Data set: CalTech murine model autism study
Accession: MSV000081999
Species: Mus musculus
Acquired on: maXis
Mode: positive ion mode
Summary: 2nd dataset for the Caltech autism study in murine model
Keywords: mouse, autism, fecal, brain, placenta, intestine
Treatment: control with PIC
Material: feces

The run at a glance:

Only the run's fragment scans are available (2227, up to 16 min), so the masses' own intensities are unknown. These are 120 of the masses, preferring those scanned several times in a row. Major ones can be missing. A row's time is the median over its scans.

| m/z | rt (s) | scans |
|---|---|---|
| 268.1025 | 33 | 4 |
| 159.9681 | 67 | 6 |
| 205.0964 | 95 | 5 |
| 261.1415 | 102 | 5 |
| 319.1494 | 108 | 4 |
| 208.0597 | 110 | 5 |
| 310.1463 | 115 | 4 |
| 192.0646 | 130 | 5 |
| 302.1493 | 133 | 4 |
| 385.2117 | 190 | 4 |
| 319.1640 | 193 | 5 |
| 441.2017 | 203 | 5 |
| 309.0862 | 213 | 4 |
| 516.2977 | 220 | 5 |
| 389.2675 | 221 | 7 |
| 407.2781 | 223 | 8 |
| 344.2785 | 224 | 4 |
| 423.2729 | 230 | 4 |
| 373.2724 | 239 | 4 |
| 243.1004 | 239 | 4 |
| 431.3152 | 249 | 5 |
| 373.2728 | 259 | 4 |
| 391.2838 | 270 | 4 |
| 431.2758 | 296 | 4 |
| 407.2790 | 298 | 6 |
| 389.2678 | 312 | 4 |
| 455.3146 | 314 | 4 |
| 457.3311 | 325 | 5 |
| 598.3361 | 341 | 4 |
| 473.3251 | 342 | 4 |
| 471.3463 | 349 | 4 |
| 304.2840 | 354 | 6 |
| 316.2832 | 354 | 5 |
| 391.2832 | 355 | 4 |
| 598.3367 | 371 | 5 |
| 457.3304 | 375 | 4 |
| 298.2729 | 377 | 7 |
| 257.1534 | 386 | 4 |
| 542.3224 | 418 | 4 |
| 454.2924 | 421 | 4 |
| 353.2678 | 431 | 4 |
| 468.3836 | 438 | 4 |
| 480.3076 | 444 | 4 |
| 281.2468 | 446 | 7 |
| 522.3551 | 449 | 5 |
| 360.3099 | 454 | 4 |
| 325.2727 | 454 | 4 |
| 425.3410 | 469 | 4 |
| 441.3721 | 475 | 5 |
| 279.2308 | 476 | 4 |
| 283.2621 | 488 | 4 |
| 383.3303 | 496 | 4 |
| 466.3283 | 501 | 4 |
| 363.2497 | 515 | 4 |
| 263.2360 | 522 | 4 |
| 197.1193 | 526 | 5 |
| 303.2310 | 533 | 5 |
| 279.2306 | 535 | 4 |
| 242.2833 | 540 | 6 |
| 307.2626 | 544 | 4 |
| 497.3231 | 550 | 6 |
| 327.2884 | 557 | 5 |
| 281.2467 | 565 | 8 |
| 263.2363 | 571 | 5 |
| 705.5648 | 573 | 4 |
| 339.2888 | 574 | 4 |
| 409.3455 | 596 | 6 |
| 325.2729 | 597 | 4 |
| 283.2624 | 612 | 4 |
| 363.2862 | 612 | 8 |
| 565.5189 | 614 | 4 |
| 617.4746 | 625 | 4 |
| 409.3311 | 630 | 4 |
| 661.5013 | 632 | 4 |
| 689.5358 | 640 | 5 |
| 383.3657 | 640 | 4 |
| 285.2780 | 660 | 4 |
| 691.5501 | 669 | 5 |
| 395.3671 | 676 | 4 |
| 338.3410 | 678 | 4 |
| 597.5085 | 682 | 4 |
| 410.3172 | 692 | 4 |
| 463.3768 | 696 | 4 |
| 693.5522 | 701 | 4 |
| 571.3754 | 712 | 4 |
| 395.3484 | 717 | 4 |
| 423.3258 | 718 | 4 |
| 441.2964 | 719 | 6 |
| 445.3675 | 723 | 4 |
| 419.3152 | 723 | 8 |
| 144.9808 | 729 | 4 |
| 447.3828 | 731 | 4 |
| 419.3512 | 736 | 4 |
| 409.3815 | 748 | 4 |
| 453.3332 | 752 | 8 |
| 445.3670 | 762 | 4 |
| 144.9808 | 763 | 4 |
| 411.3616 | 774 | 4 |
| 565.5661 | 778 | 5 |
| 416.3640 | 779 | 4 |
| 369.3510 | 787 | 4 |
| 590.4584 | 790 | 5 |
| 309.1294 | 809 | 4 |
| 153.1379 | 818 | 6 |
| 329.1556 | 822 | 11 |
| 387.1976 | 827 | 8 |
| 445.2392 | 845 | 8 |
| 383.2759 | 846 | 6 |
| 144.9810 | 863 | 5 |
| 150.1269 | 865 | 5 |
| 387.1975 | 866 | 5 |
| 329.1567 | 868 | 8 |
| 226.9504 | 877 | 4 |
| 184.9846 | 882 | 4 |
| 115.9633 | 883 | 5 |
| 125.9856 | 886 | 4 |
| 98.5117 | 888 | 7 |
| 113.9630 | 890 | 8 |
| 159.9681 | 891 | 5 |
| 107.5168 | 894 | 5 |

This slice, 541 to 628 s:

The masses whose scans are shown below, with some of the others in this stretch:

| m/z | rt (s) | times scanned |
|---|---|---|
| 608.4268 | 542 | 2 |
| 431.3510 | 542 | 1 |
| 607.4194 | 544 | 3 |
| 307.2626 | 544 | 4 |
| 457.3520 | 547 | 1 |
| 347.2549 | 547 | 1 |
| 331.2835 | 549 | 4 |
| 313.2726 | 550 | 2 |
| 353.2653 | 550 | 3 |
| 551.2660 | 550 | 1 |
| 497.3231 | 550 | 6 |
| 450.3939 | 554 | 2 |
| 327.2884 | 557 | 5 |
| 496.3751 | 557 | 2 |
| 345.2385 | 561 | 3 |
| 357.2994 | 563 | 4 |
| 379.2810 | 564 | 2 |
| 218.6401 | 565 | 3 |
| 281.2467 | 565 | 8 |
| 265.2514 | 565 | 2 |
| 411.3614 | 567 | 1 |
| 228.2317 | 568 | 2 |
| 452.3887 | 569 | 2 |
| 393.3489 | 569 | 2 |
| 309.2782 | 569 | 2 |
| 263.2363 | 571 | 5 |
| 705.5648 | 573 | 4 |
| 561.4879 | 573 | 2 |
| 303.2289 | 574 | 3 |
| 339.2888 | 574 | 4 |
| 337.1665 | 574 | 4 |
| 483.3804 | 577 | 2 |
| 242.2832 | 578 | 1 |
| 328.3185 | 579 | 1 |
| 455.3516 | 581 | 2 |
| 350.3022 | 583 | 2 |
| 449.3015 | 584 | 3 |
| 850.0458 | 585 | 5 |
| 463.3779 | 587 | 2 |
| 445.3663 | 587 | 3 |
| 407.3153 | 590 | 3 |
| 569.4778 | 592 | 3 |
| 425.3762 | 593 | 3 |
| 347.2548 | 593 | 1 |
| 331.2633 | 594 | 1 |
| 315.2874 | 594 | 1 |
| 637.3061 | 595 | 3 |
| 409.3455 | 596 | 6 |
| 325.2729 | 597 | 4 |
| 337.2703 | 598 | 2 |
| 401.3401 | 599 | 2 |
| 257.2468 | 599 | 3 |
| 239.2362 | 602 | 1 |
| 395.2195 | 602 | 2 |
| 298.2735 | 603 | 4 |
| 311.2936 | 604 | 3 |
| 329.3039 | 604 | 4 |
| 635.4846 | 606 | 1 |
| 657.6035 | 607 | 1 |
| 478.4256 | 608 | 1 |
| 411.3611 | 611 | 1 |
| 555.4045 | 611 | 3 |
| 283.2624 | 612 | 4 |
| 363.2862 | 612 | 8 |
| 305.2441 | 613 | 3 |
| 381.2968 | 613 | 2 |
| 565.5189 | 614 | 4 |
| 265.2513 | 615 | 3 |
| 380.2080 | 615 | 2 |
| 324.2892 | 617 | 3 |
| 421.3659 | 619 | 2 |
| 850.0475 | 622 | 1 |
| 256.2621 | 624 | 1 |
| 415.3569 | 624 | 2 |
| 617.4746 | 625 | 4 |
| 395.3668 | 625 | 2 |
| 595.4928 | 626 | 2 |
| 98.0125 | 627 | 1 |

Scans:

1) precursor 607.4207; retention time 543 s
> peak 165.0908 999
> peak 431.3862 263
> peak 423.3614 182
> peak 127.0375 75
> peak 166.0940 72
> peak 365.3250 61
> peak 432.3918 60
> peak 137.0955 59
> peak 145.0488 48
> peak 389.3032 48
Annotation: Likely formula C35H58O8 ([M+H]+, ion C35H59O8+). Confidence 0.75. Class: Prenol lipids.
Possible structures for C35H58O8 [M+H]+ (probability):
0.20 Cc1c(C)c2c(c(C)c1OC1OC(C(=O)O)C(O)C(O)C1O)CCC(C)(CCCC(C)CCCC(C)CCCC(C)C)O2 (in silico)
0.80 other
Peaks:
127.0375 C6H7O3+
137.0955 C9H13O+
145.0488 C6H9O4+
165.0908 C10H13O2+
389.3032 C25H41O3+
423.3614 C30H47O+
431.3862 C29H51O2+

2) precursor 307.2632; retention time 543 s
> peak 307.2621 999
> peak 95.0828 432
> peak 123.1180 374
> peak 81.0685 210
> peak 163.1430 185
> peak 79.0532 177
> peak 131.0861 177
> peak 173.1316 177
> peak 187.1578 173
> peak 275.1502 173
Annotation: Composition C20H35O2+; not identified further. A better scan would help confirm this. Some main peaks are unassigned, so the spectrum may be mixed.

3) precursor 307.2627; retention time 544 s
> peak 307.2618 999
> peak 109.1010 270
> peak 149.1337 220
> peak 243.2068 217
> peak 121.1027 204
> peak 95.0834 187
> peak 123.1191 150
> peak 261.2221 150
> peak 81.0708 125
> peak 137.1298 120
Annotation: Composition C20H35O2+; not identified further.

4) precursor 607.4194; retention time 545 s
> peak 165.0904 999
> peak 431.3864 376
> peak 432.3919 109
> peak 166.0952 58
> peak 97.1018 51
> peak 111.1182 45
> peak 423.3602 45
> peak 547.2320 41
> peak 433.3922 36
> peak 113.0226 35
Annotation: Likely formula C35H58O8 ([M+H]+, ion C35H59O8+). Confidence 0.77. Class: Prenol lipids.
Possible structures for C35H58O8 [M+H]+ (probability):
0.20 Cc1c(C)c2c(c(C)c1OC1OC(C(=O)O)C(O)C(O)C1O)CCC(C)(CCCC(C)CCCC(C)CCCC(C)C)O2 (in silico)
0.80 other
Peaks:
165.0904 C10H13O2+
423.3602 C30H47O+
431.3864 C29H51O2+

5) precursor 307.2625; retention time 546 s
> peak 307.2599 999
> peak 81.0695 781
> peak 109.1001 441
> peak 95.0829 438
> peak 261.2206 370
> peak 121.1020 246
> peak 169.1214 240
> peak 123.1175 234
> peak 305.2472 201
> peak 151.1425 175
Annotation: Composition C20H35O2+; not identified further.

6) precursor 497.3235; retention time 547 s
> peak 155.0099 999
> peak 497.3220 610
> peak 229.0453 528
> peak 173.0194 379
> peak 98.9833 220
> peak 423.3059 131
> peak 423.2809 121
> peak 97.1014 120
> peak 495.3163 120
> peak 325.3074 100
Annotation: Likely the lipid LPG O-18:1 (C24H49O8P, [M+H]+). Confidence 0.86.
Peaks:
97.1014 C7H13+
98.9833 H4O4P+
155.0099 C3H8O5P+
173.0194 C3H10O6P+
229.0453 C6H14O7P+
325.3074 C21H41O2+
497.3220 C24H50O8P+ (precursor)

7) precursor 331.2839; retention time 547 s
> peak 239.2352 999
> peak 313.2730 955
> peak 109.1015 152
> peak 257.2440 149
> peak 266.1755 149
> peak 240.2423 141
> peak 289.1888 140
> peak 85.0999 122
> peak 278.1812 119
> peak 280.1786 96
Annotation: Tentatively the lipid MG 16:0 (C19H38O4, [M+H]+). Confidence 0.58.
Peaks:
85.0999 C6H13+
109.1015 C8H13+
239.2352 C16H31O+
313.2730 C19H37O3+

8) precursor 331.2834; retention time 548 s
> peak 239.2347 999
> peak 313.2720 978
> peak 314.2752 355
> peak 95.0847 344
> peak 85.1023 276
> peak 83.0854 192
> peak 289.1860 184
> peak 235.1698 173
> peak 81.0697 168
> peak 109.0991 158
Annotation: Likely formula C19H38O4 ([M+H]+, ion C19H39O4+). Confidence 0.79.
Peaks:
81.0697 C6H9+
83.0854 C6H11+
95.0847 C7H11+
239.2347 C16H31O+
313.2720 C19H37O3+

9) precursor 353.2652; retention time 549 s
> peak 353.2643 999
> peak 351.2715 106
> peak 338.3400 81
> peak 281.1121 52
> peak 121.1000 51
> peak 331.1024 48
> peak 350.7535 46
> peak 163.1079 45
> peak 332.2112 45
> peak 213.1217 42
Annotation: Comes out with scan 7, and the two masses fit one molecule, C19H38O4, as [M+H]+ there and [M+Na]+ here. That would make the ion C19H38NaO4+.

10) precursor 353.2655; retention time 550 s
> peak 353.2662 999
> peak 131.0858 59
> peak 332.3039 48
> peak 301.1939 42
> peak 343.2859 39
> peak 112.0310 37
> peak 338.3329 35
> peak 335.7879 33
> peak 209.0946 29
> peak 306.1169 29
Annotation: Comes out with scan 7, and together they fit one molecule, C19H38O4, as [M+H]+ there and [M+Na]+ here. The ion is then C19H38NaO4+.

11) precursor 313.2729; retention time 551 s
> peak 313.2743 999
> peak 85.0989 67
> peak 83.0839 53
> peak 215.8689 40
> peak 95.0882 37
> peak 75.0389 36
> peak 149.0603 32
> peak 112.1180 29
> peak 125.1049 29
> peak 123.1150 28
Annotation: Tentative composition C19H37O3+. A better scan would help confirm this.

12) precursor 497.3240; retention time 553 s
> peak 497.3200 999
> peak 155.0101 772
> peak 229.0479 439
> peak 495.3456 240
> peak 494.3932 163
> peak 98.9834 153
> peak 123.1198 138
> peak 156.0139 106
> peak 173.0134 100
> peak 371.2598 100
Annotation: Tentative composition C24H50O8P+. A better scan would help confirm this.

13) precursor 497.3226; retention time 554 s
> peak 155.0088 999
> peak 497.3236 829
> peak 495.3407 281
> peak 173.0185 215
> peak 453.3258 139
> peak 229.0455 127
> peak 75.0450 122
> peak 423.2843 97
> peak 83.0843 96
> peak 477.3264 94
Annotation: Tentatively the lipid LPG O-18:1 (C24H49O8P, [M+H]+). Confidence 0.58.
Peaks:
83.0843 C6H11+
155.0088 C3H8O5P+
229.0455 C6H14O7P+
423.2843 C21H44O6P+
497.3236 C24H50O8P+ (precursor)

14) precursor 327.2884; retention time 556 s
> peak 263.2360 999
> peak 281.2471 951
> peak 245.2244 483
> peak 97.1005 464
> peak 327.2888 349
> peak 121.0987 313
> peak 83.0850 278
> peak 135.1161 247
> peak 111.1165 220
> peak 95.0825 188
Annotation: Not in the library, but it fragments like FA 18:1 ethyl ester offset by +15.9949 = +O. So [M+H]+ of C20H38O3. The formula is firmer than the structure.
Peaks:
83.0850 C6H11+
97.1005 C7H13+
111.1165 C8H15+
135.1161 C10H15+
263.2360 C18H31O+
281.2471 C18H33O2+
327.2888 C20H39O3+ (precursor)

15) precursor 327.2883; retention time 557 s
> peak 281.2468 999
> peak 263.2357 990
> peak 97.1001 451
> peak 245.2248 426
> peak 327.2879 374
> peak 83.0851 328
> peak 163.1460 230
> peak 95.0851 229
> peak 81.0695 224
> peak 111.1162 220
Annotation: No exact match. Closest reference: FA 18:2 ethyl ester ([M+H]+ 309.2788), shifted by +18.0106 (+H2O). That gives C20H39O3+. Suggests water added: a hydrated form, or a less dehydrated ion of the same compound. The scaffold is a hypothesis.
Peaks:
81.0695 C6H9+
83.0851 C6H11+
95.0851 C7H11+
97.1001 C7H13+
111.1162 C8H15+
245.2248 C18H29+
263.2357 C18H31O+
281.2468 C18H33O2+
327.2879 C20H39O3+ (precursor)

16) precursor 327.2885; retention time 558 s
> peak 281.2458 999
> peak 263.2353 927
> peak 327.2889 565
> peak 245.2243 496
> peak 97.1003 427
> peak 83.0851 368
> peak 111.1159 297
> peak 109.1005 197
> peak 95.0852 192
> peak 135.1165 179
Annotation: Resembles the [M+H]+ spectrum of FA 18:2 ethyl ester (m/z 309.2788); the precursor differs by +H2O. Ion formula C20H39O3+. Most simply water added: a hydrated form, or a less dehydrated ion of the same compound, position undetermined. The formula is firmer than the structure.
Peaks:
83.0851 C6H11+
95.0852 C7H11+
97.1003 C7H13+
109.1005 C8H13+
111.1159 C8H15+
135.1165 C10H15+
245.2243 C18H29+
263.2353 C18H31O+
281.2458 C18H33O2+
327.2889 C20H39O3+ (precursor)

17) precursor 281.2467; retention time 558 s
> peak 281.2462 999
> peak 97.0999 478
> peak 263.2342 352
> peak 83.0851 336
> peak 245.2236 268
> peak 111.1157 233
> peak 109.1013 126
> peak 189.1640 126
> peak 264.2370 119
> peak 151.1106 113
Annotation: Composition C18H33O2+; not identified further.

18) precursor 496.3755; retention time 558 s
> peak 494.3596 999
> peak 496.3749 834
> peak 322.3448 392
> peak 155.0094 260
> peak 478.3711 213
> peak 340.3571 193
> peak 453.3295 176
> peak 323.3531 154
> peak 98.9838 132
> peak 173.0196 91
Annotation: Composition C25H55NO6P+; not identified further. Confidence 0.99. Class: Glycerophospholipids.
Peaks:
98.9838 H4O4P+
155.0094 C3H8O5P+
173.0196 C3H10O6P+
322.3448 C22H44N+
340.3571 C22H46NO+
453.3295 C23H50O6P+
496.3749 C25H55NO6P+ (precursor)

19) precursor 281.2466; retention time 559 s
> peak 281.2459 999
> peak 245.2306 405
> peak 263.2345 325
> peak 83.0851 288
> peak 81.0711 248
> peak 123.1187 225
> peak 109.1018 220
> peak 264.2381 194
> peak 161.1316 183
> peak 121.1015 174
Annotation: Composition C18H33O2+; not identified further.

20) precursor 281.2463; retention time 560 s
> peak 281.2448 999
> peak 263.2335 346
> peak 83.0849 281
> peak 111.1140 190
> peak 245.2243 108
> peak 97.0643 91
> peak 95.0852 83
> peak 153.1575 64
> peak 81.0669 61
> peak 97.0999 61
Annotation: Composition C18H33O2+; not identified further.

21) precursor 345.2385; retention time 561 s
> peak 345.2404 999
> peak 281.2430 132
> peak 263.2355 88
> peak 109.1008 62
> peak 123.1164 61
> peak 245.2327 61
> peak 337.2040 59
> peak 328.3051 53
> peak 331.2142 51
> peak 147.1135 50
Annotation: Tentative composition C20H34NaO3+.

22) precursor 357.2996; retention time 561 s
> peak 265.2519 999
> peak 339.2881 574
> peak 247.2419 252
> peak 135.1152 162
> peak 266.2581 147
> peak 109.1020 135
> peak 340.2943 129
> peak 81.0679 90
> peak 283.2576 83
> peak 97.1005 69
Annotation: Likely formula C21H40O4 ([M+H]+, ion C21H41O4+). Confidence 0.95. Class: Glycerolipids.
Peaks:
97.1005 C7H13+
247.2419 C18H31+
265.2519 C18H33O+
339.2881 C21H39O3+

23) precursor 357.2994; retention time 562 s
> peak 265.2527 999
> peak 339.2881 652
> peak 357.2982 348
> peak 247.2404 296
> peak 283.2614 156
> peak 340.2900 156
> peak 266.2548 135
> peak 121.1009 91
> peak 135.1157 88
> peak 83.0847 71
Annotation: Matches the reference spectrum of MG 18:1: C21H40O4, ion [M+H]+. (monoacylglycerol).
Peaks:
83.0847 C6H11+
121.1009 C9H13+
135.1157 C10H15+
247.2404 C18H31+
265.2527 C18H33O+
283.2614 C18H35O2+
339.2881 C21H39O3+
357.2982 C21H41O4+ (precursor)

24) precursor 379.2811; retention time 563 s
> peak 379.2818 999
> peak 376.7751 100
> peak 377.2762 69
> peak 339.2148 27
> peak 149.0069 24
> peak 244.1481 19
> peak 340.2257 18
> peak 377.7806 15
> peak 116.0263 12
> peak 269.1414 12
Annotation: Elutes with scan 23, and the two masses fit one molecule, C21H40O4, as [M+H]+ there and [M+Na]+ here. Going by this scan only: No confident match or formula.

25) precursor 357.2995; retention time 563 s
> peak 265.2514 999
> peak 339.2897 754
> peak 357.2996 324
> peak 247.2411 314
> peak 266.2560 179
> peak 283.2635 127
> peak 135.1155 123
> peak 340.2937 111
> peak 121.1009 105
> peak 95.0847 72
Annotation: Lipid MG 18:1 (C21H40O4, [M+H]+), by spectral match. Compound class: monoacylglycerol.
Peaks:
95.0847 C7H11+
121.1009 C9H13+
135.1155 C10H15+
247.2411 C18H31+
265.2514 C18H33O+
357.2996 C21H41O4+ (precursor)

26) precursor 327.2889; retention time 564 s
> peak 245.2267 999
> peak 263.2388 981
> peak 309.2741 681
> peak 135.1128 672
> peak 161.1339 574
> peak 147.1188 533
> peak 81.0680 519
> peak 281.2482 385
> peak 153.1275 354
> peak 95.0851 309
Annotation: Composition C20H39O3+; not identified further. Some main peaks are unassigned, so the spectrum may be mixed.

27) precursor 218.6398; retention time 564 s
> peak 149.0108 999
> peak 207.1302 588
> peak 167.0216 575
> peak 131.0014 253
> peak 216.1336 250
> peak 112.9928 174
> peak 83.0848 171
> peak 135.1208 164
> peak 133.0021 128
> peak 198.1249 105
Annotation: No annotation.

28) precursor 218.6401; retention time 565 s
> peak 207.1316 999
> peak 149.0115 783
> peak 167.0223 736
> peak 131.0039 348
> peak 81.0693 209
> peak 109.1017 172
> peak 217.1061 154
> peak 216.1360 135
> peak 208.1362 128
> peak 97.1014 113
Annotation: Unassigned.

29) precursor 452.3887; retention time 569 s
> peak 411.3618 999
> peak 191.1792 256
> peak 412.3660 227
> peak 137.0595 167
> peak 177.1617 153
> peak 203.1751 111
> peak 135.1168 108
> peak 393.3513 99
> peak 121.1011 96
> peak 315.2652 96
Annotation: Formula candidates: C31H50NO+ 0.49. Small ions: 135.1168 C10H15+, 121.1011 C9H13+.

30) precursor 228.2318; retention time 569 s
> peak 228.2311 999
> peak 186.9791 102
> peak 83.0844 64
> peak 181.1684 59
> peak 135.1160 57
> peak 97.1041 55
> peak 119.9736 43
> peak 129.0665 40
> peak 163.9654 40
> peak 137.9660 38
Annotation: Tentative composition C14H30NO+.

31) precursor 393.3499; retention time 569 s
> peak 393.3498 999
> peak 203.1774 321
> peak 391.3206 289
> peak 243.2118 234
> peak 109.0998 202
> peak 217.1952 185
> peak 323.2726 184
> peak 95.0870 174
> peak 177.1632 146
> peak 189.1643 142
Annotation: Tentative composition C29H45+. Possibly formed in the source.

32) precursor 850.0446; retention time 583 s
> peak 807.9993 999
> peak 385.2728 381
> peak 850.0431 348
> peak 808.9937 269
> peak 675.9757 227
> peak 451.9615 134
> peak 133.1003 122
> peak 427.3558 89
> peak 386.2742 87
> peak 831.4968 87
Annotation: Neutral losses: C3H6 to 807.9993. Small ions: 133.1003 C10H13+.

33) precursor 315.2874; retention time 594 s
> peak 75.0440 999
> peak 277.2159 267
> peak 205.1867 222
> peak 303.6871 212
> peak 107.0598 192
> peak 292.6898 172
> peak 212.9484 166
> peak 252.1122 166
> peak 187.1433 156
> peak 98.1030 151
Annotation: Composition C19H39O3+; not identified further. A better scan would help confirm this. Some main peaks are unassigned, so the spectrum may be mixed.

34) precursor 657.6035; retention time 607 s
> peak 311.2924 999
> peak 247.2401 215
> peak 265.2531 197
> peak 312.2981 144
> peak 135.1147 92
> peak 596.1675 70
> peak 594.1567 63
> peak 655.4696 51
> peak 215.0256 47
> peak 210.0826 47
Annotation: Formula candidates: C40H81O6+ 0.12.

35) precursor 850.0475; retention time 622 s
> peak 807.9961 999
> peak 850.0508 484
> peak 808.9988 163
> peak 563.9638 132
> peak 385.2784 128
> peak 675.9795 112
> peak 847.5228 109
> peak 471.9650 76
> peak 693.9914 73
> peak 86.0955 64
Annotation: Neutral losses: C3H6 to 807.9961. Small ions: 86.0955 C5H12N+.

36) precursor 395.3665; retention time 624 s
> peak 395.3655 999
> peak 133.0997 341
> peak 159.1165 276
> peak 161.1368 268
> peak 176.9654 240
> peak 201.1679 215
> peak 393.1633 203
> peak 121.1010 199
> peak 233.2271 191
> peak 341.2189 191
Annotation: Tentative composition C29H47+. Some main peaks are unassigned, so the spectrum may be mixed.

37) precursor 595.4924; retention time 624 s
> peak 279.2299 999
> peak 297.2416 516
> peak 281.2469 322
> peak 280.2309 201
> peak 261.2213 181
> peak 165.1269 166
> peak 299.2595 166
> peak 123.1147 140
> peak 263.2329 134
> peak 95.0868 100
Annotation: Likely formula C36H66O6 ([M+H]+, ion C36H67O6+). Confidence 0.72.
Possible structures for C36H66O6 [M+H]+ (probability):
0.07 CCCCCCC(O)CC1OC1CCCCCCCC(=O)OC(CC=CCCCCCCCC(=O)O)CCCCCC
0.93 other
Peaks:
165.1269 C11H17O+
261.2213 C18H29O+
279.2299 C18H31O2+
281.2469 C18H33O2+
297.2416 C18H33O3+

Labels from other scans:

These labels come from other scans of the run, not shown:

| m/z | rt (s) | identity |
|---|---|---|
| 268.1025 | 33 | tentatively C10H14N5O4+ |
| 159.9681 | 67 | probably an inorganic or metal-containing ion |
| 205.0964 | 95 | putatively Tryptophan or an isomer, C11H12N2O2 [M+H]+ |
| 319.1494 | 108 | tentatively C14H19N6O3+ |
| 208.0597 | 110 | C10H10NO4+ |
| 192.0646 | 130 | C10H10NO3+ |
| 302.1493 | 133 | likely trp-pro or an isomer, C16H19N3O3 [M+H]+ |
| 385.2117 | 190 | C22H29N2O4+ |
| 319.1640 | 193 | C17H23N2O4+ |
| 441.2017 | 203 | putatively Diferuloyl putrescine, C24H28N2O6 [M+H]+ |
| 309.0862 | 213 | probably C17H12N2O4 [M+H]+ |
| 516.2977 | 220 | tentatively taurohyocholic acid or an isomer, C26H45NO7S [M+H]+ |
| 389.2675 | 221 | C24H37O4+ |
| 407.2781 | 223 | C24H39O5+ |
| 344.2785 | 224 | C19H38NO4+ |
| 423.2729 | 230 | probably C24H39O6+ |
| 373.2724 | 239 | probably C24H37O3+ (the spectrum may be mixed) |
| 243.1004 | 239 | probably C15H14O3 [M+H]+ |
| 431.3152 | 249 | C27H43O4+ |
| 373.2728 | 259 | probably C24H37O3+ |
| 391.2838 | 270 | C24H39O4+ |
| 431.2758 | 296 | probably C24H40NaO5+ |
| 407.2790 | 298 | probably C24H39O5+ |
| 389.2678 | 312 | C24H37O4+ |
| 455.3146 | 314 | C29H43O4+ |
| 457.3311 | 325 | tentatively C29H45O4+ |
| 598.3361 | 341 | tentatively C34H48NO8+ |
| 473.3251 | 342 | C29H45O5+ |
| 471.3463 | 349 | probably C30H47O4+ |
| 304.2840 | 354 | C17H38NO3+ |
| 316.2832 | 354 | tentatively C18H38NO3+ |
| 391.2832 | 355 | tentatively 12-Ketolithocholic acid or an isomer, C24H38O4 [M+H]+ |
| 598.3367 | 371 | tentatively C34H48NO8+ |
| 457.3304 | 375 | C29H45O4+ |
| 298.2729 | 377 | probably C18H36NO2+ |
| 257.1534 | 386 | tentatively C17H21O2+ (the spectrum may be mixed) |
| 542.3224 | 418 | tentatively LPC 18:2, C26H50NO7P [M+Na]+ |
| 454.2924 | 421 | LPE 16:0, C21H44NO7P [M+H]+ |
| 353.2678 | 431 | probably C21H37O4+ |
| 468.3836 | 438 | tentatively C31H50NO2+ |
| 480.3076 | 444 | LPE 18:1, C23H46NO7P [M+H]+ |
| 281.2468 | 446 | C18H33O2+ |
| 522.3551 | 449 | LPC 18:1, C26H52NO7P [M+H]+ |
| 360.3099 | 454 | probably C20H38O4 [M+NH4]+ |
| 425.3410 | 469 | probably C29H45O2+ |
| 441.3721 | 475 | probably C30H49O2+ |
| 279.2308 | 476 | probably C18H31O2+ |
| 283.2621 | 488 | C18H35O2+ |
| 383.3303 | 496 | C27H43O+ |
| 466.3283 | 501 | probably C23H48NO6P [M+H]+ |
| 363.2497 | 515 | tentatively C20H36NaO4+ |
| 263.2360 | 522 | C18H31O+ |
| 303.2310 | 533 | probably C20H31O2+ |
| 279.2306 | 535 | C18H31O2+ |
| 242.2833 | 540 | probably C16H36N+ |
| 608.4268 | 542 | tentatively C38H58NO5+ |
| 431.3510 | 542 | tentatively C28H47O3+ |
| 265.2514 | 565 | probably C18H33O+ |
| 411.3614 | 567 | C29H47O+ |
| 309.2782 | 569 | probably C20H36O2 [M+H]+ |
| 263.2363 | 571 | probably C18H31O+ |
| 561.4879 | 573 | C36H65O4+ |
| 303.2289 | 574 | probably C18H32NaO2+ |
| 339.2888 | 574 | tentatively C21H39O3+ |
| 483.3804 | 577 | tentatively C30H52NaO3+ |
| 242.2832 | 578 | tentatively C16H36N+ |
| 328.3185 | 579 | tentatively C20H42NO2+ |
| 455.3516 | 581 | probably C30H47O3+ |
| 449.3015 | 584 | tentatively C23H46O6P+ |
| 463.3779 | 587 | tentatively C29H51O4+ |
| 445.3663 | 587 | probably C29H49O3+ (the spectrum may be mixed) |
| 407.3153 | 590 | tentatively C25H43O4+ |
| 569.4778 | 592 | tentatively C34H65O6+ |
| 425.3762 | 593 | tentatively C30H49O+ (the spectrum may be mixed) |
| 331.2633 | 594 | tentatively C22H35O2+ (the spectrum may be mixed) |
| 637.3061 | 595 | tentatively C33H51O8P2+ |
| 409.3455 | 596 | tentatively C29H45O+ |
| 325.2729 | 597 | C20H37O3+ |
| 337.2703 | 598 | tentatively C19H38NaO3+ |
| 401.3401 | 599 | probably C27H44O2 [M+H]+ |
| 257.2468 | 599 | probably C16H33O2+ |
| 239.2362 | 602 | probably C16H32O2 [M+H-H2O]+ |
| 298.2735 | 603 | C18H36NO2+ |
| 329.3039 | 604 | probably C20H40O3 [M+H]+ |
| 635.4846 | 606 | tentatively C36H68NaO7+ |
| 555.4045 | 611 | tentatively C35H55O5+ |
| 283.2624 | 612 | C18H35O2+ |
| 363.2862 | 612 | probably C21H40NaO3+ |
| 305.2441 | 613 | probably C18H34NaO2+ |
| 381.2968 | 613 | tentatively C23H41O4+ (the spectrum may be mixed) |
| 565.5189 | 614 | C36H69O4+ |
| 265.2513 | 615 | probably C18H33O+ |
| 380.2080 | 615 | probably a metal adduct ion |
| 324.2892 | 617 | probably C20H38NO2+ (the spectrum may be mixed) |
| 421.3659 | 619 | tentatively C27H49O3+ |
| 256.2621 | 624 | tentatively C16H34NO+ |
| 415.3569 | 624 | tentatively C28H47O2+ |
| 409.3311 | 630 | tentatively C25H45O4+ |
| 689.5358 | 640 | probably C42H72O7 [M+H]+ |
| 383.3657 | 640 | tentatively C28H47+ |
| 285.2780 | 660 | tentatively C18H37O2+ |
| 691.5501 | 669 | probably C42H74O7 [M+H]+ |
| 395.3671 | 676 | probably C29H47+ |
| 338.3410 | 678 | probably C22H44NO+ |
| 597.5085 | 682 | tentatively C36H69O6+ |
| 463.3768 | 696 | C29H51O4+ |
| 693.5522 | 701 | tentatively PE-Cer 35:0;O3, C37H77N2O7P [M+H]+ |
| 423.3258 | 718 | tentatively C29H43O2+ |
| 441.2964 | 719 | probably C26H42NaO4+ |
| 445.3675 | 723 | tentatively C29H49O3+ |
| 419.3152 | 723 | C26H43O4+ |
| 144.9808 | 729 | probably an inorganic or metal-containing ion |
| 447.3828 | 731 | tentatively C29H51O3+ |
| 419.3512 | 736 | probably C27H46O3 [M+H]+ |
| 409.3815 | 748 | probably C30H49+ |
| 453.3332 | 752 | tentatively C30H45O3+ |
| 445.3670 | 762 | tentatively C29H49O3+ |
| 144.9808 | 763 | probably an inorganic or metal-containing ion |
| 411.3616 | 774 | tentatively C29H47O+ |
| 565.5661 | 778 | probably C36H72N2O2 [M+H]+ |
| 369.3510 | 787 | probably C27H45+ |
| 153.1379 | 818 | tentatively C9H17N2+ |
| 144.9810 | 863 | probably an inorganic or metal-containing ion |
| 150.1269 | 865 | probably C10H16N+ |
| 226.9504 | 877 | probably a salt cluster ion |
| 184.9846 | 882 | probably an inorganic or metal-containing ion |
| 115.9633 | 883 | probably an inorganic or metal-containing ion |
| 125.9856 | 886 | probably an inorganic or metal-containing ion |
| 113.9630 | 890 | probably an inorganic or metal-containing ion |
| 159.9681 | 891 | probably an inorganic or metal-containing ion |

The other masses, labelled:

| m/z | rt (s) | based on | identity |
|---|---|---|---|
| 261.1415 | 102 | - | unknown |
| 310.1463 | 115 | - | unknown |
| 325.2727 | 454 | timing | probably [M+H-H2O]+ of the molecule that gives 360.3099 (C20H38O4) |
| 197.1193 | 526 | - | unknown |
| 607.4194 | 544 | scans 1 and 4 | probably C35H58O8 [M+H]+ |
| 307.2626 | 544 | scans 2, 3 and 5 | probably C20H35O2+ (the spectrum may be mixed) |
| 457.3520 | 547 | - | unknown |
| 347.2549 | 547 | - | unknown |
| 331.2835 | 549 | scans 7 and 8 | tentatively MG 16:0, C19H38O4 [M+H]+ |
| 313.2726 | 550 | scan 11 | tentatively C19H37O3+ |
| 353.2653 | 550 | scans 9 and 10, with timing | probably [M+Na]+ of the molecule that gives 331.2835 (tentatively MG 16:0) |
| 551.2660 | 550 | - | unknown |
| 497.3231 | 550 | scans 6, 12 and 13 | likely LPG O-18:1, C24H49O8P [M+H]+ |
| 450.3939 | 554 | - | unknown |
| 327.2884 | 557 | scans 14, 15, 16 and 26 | probably C20H38O3 [M+H]+ |
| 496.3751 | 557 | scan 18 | C25H55NO6P+ |
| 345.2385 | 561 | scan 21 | tentatively C20H34NaO3+ |
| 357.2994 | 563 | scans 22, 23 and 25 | putatively MG 18:1, C21H40O4 [M+H]+ |
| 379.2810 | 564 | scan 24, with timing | probably [M+Na]+ of the molecule that gives 357.2994 (putatively MG 18:1) |
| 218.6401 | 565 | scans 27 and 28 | unknown |
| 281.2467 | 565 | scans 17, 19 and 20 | probably C18H33O2+ |
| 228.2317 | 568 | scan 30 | tentatively C14H30NO+ |
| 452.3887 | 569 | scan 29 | unknown |
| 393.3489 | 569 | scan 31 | tentatively C29H45+ |
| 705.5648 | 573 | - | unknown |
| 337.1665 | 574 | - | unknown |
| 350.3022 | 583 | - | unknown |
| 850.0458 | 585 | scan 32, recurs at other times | unknown (perhaps background, or a peak's tail) |
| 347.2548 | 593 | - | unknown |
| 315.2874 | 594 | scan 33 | probably C19H39O3+ (the spectrum may be mixed) |
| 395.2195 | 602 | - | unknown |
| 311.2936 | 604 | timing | probably [M+H-H2O]+ of the molecule that gives 329.3039 (C20H40O3) |
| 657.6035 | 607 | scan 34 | unknown |
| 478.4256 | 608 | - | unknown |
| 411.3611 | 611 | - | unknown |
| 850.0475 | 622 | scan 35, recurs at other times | unknown (perhaps background, or a peak's tail) |
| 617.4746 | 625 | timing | probably [M+Na]+ of the molecule that gives 595.4928 (C36H66O6) |
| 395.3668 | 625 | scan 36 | tentatively C29H47+ (the spectrum may be mixed) |
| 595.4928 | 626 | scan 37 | probably C36H66O6 [M+H]+ |
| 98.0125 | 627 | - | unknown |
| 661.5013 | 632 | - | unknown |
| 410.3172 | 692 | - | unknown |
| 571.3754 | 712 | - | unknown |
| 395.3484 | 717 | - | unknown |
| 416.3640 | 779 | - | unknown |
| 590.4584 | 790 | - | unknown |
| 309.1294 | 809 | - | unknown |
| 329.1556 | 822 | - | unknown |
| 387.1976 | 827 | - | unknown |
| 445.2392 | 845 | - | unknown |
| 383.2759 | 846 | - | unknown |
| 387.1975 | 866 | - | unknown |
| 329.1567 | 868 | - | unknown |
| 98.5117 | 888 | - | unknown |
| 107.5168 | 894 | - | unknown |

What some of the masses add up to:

- At 454 s, 2 masses probably come from one molecule, C20H38O4: 360.3099 [M+NH4]+ and 325.2727 [M+H-H2O]+.
- At 549 s, 2 masses probably come from one molecule, tentatively MG 16:0 (C19H38O4): 331.2835 [M+H]+ and 353.2653 [M+Na]+.
- At 563 s, 2 masses probably come from one molecule, putatively MG 18:1 (C21H40O4): 357.2994 [M+H]+ and 379.2810 [M+Na]+.
- At 604 s, 2 masses probably come from one molecule, C20H40O3: 329.3039 [M+H]+ and 311.2936 [M+H-H2O]+.
- At 626 s, 2 masses probably come from one molecule, C36H66O6: 595.4928 [M+H]+ and 617.4746 [M+Na]+.